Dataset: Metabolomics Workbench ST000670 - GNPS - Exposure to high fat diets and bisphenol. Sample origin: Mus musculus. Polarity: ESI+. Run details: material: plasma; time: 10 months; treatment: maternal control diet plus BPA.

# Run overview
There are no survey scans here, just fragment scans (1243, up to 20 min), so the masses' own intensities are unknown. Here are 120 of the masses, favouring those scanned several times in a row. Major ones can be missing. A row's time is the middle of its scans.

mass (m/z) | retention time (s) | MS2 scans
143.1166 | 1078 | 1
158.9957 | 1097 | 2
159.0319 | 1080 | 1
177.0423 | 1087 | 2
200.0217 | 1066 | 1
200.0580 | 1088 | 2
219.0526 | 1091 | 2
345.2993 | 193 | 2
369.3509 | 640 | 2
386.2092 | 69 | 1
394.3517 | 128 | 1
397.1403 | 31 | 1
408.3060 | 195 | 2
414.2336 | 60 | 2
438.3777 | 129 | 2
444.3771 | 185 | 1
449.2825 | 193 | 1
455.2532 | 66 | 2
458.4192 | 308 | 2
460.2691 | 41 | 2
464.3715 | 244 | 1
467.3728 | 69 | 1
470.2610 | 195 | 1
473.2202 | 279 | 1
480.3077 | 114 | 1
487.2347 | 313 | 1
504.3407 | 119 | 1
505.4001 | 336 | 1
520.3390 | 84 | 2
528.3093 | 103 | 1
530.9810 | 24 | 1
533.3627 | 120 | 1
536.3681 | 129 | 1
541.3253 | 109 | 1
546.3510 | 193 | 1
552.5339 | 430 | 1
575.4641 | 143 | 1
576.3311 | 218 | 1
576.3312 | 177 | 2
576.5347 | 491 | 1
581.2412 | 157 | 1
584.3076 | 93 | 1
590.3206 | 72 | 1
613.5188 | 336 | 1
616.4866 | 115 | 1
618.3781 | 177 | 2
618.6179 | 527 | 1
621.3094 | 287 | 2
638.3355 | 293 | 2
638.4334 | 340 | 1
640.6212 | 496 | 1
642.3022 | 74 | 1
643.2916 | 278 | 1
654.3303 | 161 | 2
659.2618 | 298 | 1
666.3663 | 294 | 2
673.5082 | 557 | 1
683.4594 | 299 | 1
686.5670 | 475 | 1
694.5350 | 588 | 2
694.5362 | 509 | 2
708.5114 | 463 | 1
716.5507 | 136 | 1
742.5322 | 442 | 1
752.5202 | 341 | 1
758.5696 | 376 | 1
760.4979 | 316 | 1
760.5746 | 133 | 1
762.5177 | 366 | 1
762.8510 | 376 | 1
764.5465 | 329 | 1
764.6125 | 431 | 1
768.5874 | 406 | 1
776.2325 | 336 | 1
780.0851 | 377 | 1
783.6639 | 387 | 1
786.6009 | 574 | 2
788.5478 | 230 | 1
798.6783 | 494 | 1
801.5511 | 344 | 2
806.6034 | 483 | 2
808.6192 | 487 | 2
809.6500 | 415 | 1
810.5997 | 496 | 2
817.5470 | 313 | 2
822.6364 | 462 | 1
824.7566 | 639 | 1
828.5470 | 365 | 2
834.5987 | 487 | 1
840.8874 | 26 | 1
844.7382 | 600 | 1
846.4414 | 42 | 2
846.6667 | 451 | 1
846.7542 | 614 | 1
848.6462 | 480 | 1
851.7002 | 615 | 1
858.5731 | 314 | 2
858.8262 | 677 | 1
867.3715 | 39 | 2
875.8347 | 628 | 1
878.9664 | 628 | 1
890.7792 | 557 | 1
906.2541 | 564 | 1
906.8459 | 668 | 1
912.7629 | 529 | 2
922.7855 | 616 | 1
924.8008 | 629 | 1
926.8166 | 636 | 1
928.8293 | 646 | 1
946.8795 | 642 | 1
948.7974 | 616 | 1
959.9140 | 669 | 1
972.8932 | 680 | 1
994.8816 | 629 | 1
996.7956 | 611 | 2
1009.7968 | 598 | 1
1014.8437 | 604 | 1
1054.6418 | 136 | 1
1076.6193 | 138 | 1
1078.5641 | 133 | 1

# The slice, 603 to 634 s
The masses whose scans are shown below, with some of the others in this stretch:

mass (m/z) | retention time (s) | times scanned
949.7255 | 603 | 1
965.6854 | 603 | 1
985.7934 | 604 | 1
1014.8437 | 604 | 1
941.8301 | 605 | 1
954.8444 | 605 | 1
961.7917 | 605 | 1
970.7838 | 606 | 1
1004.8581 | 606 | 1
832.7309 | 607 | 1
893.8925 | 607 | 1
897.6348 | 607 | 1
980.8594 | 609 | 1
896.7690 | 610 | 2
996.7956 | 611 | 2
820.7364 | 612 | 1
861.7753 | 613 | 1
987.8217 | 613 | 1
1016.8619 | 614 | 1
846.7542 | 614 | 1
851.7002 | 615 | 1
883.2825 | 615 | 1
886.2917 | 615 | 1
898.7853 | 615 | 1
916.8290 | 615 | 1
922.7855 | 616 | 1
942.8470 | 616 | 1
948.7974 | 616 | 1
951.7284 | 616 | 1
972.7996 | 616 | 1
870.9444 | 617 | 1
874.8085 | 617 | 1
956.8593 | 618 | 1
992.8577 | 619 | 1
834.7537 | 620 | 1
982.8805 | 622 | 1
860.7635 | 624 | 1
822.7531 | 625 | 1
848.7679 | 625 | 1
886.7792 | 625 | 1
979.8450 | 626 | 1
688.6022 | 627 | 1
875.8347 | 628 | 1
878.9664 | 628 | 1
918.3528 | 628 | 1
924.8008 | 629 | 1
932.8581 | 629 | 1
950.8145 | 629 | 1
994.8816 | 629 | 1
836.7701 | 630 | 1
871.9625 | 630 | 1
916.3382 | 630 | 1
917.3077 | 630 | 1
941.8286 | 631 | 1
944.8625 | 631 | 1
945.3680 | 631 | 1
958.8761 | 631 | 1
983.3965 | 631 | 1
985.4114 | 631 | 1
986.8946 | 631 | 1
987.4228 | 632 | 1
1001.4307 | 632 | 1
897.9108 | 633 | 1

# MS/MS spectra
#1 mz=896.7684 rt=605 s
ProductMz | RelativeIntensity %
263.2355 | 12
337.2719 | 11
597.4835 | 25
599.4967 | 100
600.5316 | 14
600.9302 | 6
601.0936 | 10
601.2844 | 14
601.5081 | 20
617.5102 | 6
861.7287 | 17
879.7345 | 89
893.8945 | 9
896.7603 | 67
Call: Precursor ion composition C57H102NO6+; no structure assigned.
Fragment ions: 896.7603 precursor | 861.7287 C57H97O5+ (H2O + NH3 lost) | 617.5102 C39H69O5+ | 601.5081 C38H67NO4+• | 600.5316 C39H70NO3+ | 597.4835 C39H65O4+ | 337.2719 C21H37O3+ | 263.2355 C18H31O+

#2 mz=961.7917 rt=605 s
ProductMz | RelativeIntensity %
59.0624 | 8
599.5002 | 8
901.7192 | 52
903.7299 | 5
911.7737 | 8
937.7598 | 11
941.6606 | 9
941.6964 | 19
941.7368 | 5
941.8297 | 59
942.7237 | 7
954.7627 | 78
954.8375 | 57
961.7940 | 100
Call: Tentative composition C61H105N2O6+. This ion alone may not settle the call. Some main peaks are unassigned, so the spectrum may be mixed.

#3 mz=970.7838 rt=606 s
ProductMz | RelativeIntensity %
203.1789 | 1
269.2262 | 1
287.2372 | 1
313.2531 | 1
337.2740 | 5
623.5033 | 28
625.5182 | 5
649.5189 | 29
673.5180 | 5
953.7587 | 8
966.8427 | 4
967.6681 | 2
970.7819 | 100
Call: [M+NH4]+ of TG 60:11, C63H100O6 (rule-based lipid annotation).
Fragment ions: 970.7819 precursor | 953.7587 C63H101O6+ (NH3 lost) | 673.5180 C45H69O4+ | 649.5189 C43H69O4+ | 625.5182 C41H69O4+ | 623.5033 C41H67O4+ | 337.2740 C21H37O3+ | 313.2531 C22H33O+ | 287.2372 C20H31O+ | 269.2262 C20H29+ | 203.1789 C15H23+

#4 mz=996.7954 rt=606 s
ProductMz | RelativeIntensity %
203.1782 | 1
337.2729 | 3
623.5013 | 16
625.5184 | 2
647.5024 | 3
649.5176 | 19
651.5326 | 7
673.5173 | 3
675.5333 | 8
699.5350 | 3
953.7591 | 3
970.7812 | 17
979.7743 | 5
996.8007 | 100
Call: Composition C65H106NO6+; not identified further. Estimated probability 0.92.
Fragment ions: 996.8007 precursor | 979.7743 C65H103O6+ (NH3 lost) | 970.7812 C63H104NO6+ (C2H2 lost) | 953.7591 C63H101O6+ (C2H5N lost) | 699.5350 C47H71O4+ | 675.5333 C45H71O4+ | 673.5173 C45H69O4+ | 651.5326 C43H71O4+ | 649.5176 C43H69O4+ | 647.5024 C43H67O4+ | 625.5184 C41H69O4+ | 623.5013 C41H67O4+ | 337.2729 C21H37O3+ | 203.1782 C15H23+

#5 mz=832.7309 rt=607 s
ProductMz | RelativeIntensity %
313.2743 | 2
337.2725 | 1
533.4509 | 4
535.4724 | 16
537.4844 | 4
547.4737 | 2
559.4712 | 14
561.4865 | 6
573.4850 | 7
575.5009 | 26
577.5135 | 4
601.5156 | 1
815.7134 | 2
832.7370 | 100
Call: Composition C52H98NO6+; not identified further. Estimated probability 1.00.
Fragment ions: 832.7370 precursor | 815.7134 C52H95O6+ (NH3 lost) | 601.5156 C39H69O4+ | 577.5135 C37H69O4+ | 575.5009 C37H67O4+ | 573.4850 C37H65O4+ | 561.4865 C36H65O4+ | 559.4712 C36H63O4+ | 547.4737 C35H63O4+ | 537.4844 C34H65O4+ | 535.4724 C34H63O4+ | 337.2725 C21H37O3+ | 313.2743 C19H37O3+

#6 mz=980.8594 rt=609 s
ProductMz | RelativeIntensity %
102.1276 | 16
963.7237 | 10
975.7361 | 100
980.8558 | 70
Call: Tentative composition C63H114NO6+.

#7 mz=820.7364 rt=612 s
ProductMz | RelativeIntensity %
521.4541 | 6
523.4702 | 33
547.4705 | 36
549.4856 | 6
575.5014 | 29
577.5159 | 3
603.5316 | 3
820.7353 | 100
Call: Level 3: TG 48:2 | C51H94O6 | [M+NH4]+.
Fragment ions: 820.7353 precursor | 603.5316 C39H71O4+ | 577.5159 C37H69O4+ | 575.5014 C37H67O4+ | 549.4856 C35H65O4+ | 547.4705 C35H63O4+ | 523.4702 C33H63O4+ | 521.4541 C33H61O4+

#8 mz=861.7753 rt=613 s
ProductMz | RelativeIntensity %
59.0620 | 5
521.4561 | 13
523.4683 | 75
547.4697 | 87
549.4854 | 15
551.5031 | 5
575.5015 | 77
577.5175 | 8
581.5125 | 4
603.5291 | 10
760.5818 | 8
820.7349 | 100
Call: Tentative composition C54H102NO6+. The selected precursor is its M+1 isotope peak. Estimated probability 0.61.

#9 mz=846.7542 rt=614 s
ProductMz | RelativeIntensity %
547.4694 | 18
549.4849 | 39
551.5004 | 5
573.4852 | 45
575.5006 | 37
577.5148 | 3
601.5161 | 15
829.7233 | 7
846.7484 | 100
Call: [M+NH4]+ of TG 50:3, C53H96O6 (rule-based lipid annotation).
Fragment ions: 846.7484 precursor | 829.7233 C53H97O6+ (NH3 lost) | 601.5161 C39H69O4+ | 577.5148 C37H69O4+ | 575.5006 C37H67O4+ | 573.4852 C37H65O4+ | 551.5004 C35H67O4+ | 549.4849 C35H65O4+ | 547.4694 C35H63O4+

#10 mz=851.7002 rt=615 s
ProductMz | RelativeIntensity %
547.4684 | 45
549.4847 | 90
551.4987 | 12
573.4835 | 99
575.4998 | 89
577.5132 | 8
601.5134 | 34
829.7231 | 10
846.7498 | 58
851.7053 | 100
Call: Likely formula C53H96O6 ([M+Na]+, ion C53H96NaO6+). Estimated probability 0.70. Class: Glycerolipids.
Fragment ions: 851.7053 precursor | 577.5132 C35H70NaO4+

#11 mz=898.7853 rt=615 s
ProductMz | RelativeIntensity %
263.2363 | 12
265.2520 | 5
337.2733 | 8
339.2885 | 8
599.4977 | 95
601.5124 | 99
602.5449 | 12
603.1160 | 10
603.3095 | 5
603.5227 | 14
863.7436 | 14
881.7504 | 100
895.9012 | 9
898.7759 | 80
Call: Formula only (level 4): ion C57H104NO6+; adduct uncertain.
Fragment ions: 898.7759 precursor | 863.7436 C57H99O5+ (H2O + NH3 lost) | 603.5227 C38H69NO4+• | 599.4977 C39H67O4+ | 339.2885 C21H39O3+ | 337.2733 C21H37O3+ | 265.2520 C18H33O+ | 263.2363 C18H31O+

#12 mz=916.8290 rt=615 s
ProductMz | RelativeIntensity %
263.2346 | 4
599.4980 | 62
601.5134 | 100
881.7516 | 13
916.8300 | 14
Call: Likely formula C58H106O6 ([M+NH4]+, ion C58H110NO6+). A better scan would help confirm this. Estimated probability 0.74.
Fragment ions: 916.8300 precursor | 601.5134 C39H69O4+ | 263.2346 C18H31O+

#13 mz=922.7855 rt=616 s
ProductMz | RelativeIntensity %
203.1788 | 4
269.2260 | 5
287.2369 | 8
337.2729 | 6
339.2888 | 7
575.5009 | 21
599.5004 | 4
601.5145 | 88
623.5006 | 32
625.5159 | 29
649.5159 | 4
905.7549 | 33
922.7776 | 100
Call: Level 3: TG 56:7 | C59H100O6 | [M+NH4]+. Only the total of carbons and double bonds is known.
Fragment ions: 922.7776 precursor | 905.7549 C59H101O6+ (NH3 lost) | 649.5159 C43H69O4+ | 625.5159 C41H69O4+ | 623.5006 C41H67O4+ | 601.5145 C39H69O4+ | 599.5004 C39H67O4+ | 575.5009 C37H67O4+ | 339.2888 C21H39O3+ | 337.2729 C21H37O3+ | 287.2369 C20H31O+ | 269.2260 C20H29+ | 203.1788 C15H23+

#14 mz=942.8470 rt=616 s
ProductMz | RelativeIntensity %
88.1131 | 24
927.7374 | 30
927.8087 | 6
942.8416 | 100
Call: Tentative composition C60H112NO6+. A better scan would help confirm this.

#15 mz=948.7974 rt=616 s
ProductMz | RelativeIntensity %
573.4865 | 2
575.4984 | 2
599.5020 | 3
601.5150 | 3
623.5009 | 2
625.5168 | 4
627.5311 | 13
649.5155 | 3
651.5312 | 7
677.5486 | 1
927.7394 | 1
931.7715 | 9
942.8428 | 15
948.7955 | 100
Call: Level 3: TG 58:8 | C61H102O6 | [M+NH4]+. Sum composition; the individual chains are not resolved.
Fragment ions: 948.7955 precursor | 931.7715 C61H103O6+ (NH3 lost) | 677.5486 C45H73O4+ | 651.5312 C43H71O4+ | 649.5155 C43H69O4+ | 627.5311 C41H71O4+ | 625.5168 C41H69O4+ | 623.5009 C41H67O4+ | 601.5150 C39H69O4+ | 599.5020 C39H67O4+ | 575.4984 C37H67O4+ | 573.4865 C37H65O4+

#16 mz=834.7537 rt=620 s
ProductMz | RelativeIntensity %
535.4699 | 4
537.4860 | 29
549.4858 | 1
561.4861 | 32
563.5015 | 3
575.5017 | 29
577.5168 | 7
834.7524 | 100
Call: Level 3: TG 49:2 | C52H96O6 | [M+NH4]+. Only the total of carbons and double bonds is known.
Fragment ions: 834.7524 precursor | 577.5168 C37H69O4+ | 575.5017 C37H67O4+ | 563.5015 C36H67O4+ | 561.4861 C36H65O4+ | 549.4858 C35H65O4+ | 537.4860 C34H65O4+ | 535.4699 C34H63O4+

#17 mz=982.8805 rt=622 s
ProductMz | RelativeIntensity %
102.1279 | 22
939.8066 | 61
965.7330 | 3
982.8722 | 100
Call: Tentative composition C63H116NO6+.

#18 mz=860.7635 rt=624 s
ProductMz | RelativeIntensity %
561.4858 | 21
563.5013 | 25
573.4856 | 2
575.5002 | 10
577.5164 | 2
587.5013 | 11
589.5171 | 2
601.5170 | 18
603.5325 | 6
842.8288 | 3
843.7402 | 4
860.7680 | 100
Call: [M+NH4]+ of TG 51:3, C54H98O6 (rule-based lipid annotation).
Fragment ions: 860.7680 precursor | 843.7402 C54H99O6+ (NH3 lost) | 603.5325 C39H71O4+ | 601.5170 C39H69O4+ | 589.5171 C38H69O4+ | 587.5013 C38H67O4+ | 577.5164 C37H69O4+ | 575.5002 C37H67O4+ | 573.4856 C37H65O4+ | 563.5013 C36H67O4+ | 561.4858 C36H65O4+

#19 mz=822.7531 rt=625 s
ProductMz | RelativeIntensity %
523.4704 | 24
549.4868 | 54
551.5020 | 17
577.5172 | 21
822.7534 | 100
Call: Lipid: TG 48:1 (C51H96O6, [M+NH4]+). Only the total of carbons and double bonds is known.
Fragment ions: 822.7534 precursor | 577.5172 C37H69O4+ | 551.5020 C35H67O4+ | 549.4868 C35H65O4+ | 523.4704 C33H63O4+

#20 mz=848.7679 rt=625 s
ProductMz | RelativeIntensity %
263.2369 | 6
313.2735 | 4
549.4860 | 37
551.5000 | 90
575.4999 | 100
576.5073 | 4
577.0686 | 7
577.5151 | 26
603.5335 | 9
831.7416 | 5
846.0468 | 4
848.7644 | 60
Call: Lipid: TG 50:2 (C53H98O6, [M+NH4]+). Sum composition; the individual chains are not resolved.
Fragment ions: 848.7644 precursor | 831.7416 C53H99O6+ (NH3 lost) | 603.5335 C39H71O4+ | 577.5151 C37H69O4+ | 575.4999 C37H67O4+ | 551.5000 C35H67O4+ | 549.4860 C35H65O4+ | 313.2735 C19H37O3+ | 263.2369 C18H31O+

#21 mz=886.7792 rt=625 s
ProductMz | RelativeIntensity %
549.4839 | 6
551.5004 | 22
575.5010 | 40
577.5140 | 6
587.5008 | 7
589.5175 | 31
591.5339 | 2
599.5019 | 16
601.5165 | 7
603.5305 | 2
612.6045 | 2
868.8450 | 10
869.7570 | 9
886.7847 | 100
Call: [M+NH4]+ of TG 53:4, C56H100O6 (rule-based lipid annotation). Sum composition; the individual chains are not resolved.
Fragment ions: 886.7847 precursor | 869.7570 C56H101O6+ (NH3 lost) | 612.6045 C42H78NO+ | 603.5305 C39H71O4+ | 601.5165 C39H69O4+ | 599.5019 C39H67O4+ | 591.5339 C38H71O4+ | 589.5175 C38H69O4+ | 587.5008 C38H67O4+ | 577.5140 C37H69O4+ | 575.5010 C37H67O4+ | 551.5004 C35H67O4+ | 549.4839 C35H65O4+

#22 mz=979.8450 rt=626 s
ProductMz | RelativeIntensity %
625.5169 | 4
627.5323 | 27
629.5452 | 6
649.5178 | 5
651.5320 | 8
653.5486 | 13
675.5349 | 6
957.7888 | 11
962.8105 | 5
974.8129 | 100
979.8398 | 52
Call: Tentative composition C62H111N2O6+. This ion alone may not settle the call.

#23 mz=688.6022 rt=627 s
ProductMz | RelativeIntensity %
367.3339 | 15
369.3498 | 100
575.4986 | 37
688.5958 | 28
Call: Fragments are those of a cholesteryl ester. Mass fits CE 20:5, C47H74O2, as [M+NH4]+.
Fragment ions: 688.5958 precursor | 369.3498 C27H45+ | 367.3339 C27H43+

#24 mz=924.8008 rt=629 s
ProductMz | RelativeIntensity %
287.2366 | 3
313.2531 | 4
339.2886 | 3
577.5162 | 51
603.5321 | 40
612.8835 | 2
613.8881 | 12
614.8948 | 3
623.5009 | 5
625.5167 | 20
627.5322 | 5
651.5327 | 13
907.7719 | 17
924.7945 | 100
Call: triacylglycerol; TG 56:6; C59H102O6; [M+NH4]+.
Fragment ions: 924.7945 precursor | 907.7719 C59H103O6+ (NH3 lost) | 651.5327 C43H71O4+ | 627.5322 C41H71O4+ | 625.5167 C41H69O4+ | 623.5009 C41H67O4+ | 603.5321 C39H71O4+ | 577.5162 C37H69O4+ | 339.2886 C21H39O3+ | 313.2531 C22H33O+ | 287.2366 C20H31O+

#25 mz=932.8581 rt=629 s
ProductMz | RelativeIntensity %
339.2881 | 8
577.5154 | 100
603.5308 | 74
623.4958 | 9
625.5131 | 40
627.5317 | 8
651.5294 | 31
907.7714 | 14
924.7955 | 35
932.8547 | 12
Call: Likely formula C59H110O6 ([M+NH4]+, ion C59H114NO6+). Estimated probability 0.91.
Fragment ions: 932.8547 precursor | 603.5308 C39H71O4+ | 577.5154 C37H69O4+ | 339.2881 C21H39O3+

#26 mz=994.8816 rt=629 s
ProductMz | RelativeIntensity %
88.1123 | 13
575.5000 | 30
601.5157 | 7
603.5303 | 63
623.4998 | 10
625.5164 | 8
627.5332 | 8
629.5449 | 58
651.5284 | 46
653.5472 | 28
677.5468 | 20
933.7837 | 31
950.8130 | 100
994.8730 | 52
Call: Tentative composition C64H116NO6+. Estimated probability 0.74.
Fragment ions: 994.8730 precursor | 950.8130 C61H108NO6+ (C3H8 lost) | 653.5472 C43H73O4+ | 629.5449 C41H73O4+ | 627.5332 C41H71O4+ | 625.5164 C41H69O4+ | 623.4998 C41H67O4+ | 603.5303 C39H71O4+ | 601.5157 C39H69O4+ | 575.5000 C37H67O4+

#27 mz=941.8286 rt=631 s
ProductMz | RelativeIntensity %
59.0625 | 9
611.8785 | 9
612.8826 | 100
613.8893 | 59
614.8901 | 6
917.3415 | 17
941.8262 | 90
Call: Tentative composition C59H109N2O6+. This ion alone may not settle the call. Some main peaks are unassigned, so the spectrum may be mixed.

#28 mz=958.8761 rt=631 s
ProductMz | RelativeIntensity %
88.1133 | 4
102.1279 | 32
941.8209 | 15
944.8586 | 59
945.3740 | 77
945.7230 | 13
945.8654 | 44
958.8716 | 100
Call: Composition C61H116NO6+; not identified further. A better scan would help confirm this. Estimated probability 0.96.
Fragment ions: 958.8716 precursor | 945.8654 C60H115NO6+• | 944.8586 C60H114NO6+ (CH2 lost)

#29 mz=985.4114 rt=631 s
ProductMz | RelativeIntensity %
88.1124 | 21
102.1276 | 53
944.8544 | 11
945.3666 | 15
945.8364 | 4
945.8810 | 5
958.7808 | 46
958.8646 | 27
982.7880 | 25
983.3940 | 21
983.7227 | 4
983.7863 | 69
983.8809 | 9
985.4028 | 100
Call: Small ions: 102.1276 C6H16N+, 88.1124 C5H14N+. No formula scored well. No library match.

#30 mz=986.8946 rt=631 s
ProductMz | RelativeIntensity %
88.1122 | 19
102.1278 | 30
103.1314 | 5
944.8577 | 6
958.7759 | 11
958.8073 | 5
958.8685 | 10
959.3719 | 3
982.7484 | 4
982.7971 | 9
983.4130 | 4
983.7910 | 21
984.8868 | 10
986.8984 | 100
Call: Small ions: 102.1278 C6H16N+, 88.1122 C5H14N+. No formula scored well. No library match.

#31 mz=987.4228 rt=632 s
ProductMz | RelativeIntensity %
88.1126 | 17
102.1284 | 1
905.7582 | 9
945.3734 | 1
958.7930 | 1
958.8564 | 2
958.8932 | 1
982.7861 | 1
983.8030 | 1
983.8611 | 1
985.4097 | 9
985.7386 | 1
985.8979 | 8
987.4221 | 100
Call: Small ions: 102.1284 C6H16N+, 88.1126 C5H14N+. No formula scored well. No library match.

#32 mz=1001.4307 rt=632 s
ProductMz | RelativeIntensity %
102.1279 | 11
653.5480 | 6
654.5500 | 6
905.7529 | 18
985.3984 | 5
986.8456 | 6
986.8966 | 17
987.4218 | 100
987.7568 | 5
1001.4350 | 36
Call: Tentative composition C72H53N6+.

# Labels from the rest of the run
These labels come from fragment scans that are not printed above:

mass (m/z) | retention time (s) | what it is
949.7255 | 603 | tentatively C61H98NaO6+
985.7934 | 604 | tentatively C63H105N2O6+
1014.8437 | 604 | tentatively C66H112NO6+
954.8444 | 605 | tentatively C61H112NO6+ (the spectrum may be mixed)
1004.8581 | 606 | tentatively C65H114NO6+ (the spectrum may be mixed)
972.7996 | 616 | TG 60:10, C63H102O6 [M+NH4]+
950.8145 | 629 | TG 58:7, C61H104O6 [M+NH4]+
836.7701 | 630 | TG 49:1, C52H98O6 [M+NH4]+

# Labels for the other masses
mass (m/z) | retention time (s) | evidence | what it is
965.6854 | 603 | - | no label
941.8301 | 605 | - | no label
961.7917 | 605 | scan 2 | tentatively C61H105N2O6+ (the spectrum may be mixed)
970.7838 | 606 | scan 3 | TG 60:11, C63H100O6 [M+NH4]+
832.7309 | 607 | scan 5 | C52H98NO6+
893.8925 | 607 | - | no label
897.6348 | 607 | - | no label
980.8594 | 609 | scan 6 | tentatively C63H114NO6+
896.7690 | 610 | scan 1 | C57H102NO6+
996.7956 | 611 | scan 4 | C65H106NO6+
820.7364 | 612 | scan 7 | TG 48:2, C51H94O6 [M+NH4]+
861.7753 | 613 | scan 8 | perhaps an isotope peak of C54H102NO6+
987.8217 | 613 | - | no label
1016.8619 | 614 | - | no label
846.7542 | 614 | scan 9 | TG 50:3, C53H96O6 [M+NH4]+
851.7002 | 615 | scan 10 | probably C53H96O6 [M+Na]+
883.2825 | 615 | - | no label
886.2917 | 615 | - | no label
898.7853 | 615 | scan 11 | C57H104NO6+
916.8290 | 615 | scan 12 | probably C58H106O6 [M+NH4]+
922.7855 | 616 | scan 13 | TG 56:7, C59H100O6 [M+NH4]+
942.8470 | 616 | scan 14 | tentatively C60H112NO6+
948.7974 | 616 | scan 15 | TG 58:8, C61H102O6 [M+NH4]+
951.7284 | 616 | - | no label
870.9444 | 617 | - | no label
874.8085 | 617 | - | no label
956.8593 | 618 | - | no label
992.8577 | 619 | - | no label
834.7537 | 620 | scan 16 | TG 49:2, C52H96O6 [M+NH4]+
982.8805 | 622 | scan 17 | tentatively C63H116NO6+
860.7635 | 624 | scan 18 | TG 51:3, C54H98O6 [M+NH4]+
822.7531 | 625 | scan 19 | TG 48:1, C51H96O6 [M+NH4]+
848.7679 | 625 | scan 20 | TG 50:2, C53H98O6 [M+NH4]+
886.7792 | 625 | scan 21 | TG 53:4, C56H100O6 [M+NH4]+
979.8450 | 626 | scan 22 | tentatively C62H111N2O6+
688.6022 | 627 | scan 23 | CE 20:5, C47H74O2 [M+NH4]+
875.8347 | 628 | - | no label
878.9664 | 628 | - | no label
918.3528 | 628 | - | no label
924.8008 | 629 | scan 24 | TG 56:6, C59H102O6 [M+NH4]+
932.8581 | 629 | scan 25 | probably C59H110O6 [M+NH4]+
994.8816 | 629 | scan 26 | tentatively C64H116NO6+
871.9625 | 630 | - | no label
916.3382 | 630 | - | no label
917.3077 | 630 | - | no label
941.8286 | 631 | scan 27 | tentatively C59H109N2O6+ (the spectrum may be mixed)
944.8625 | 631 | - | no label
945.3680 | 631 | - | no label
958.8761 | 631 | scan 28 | probably C61H116NO6+
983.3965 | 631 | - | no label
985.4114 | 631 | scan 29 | no label
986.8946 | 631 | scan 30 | no label
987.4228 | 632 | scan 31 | no label
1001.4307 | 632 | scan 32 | tentatively C72H53N6+
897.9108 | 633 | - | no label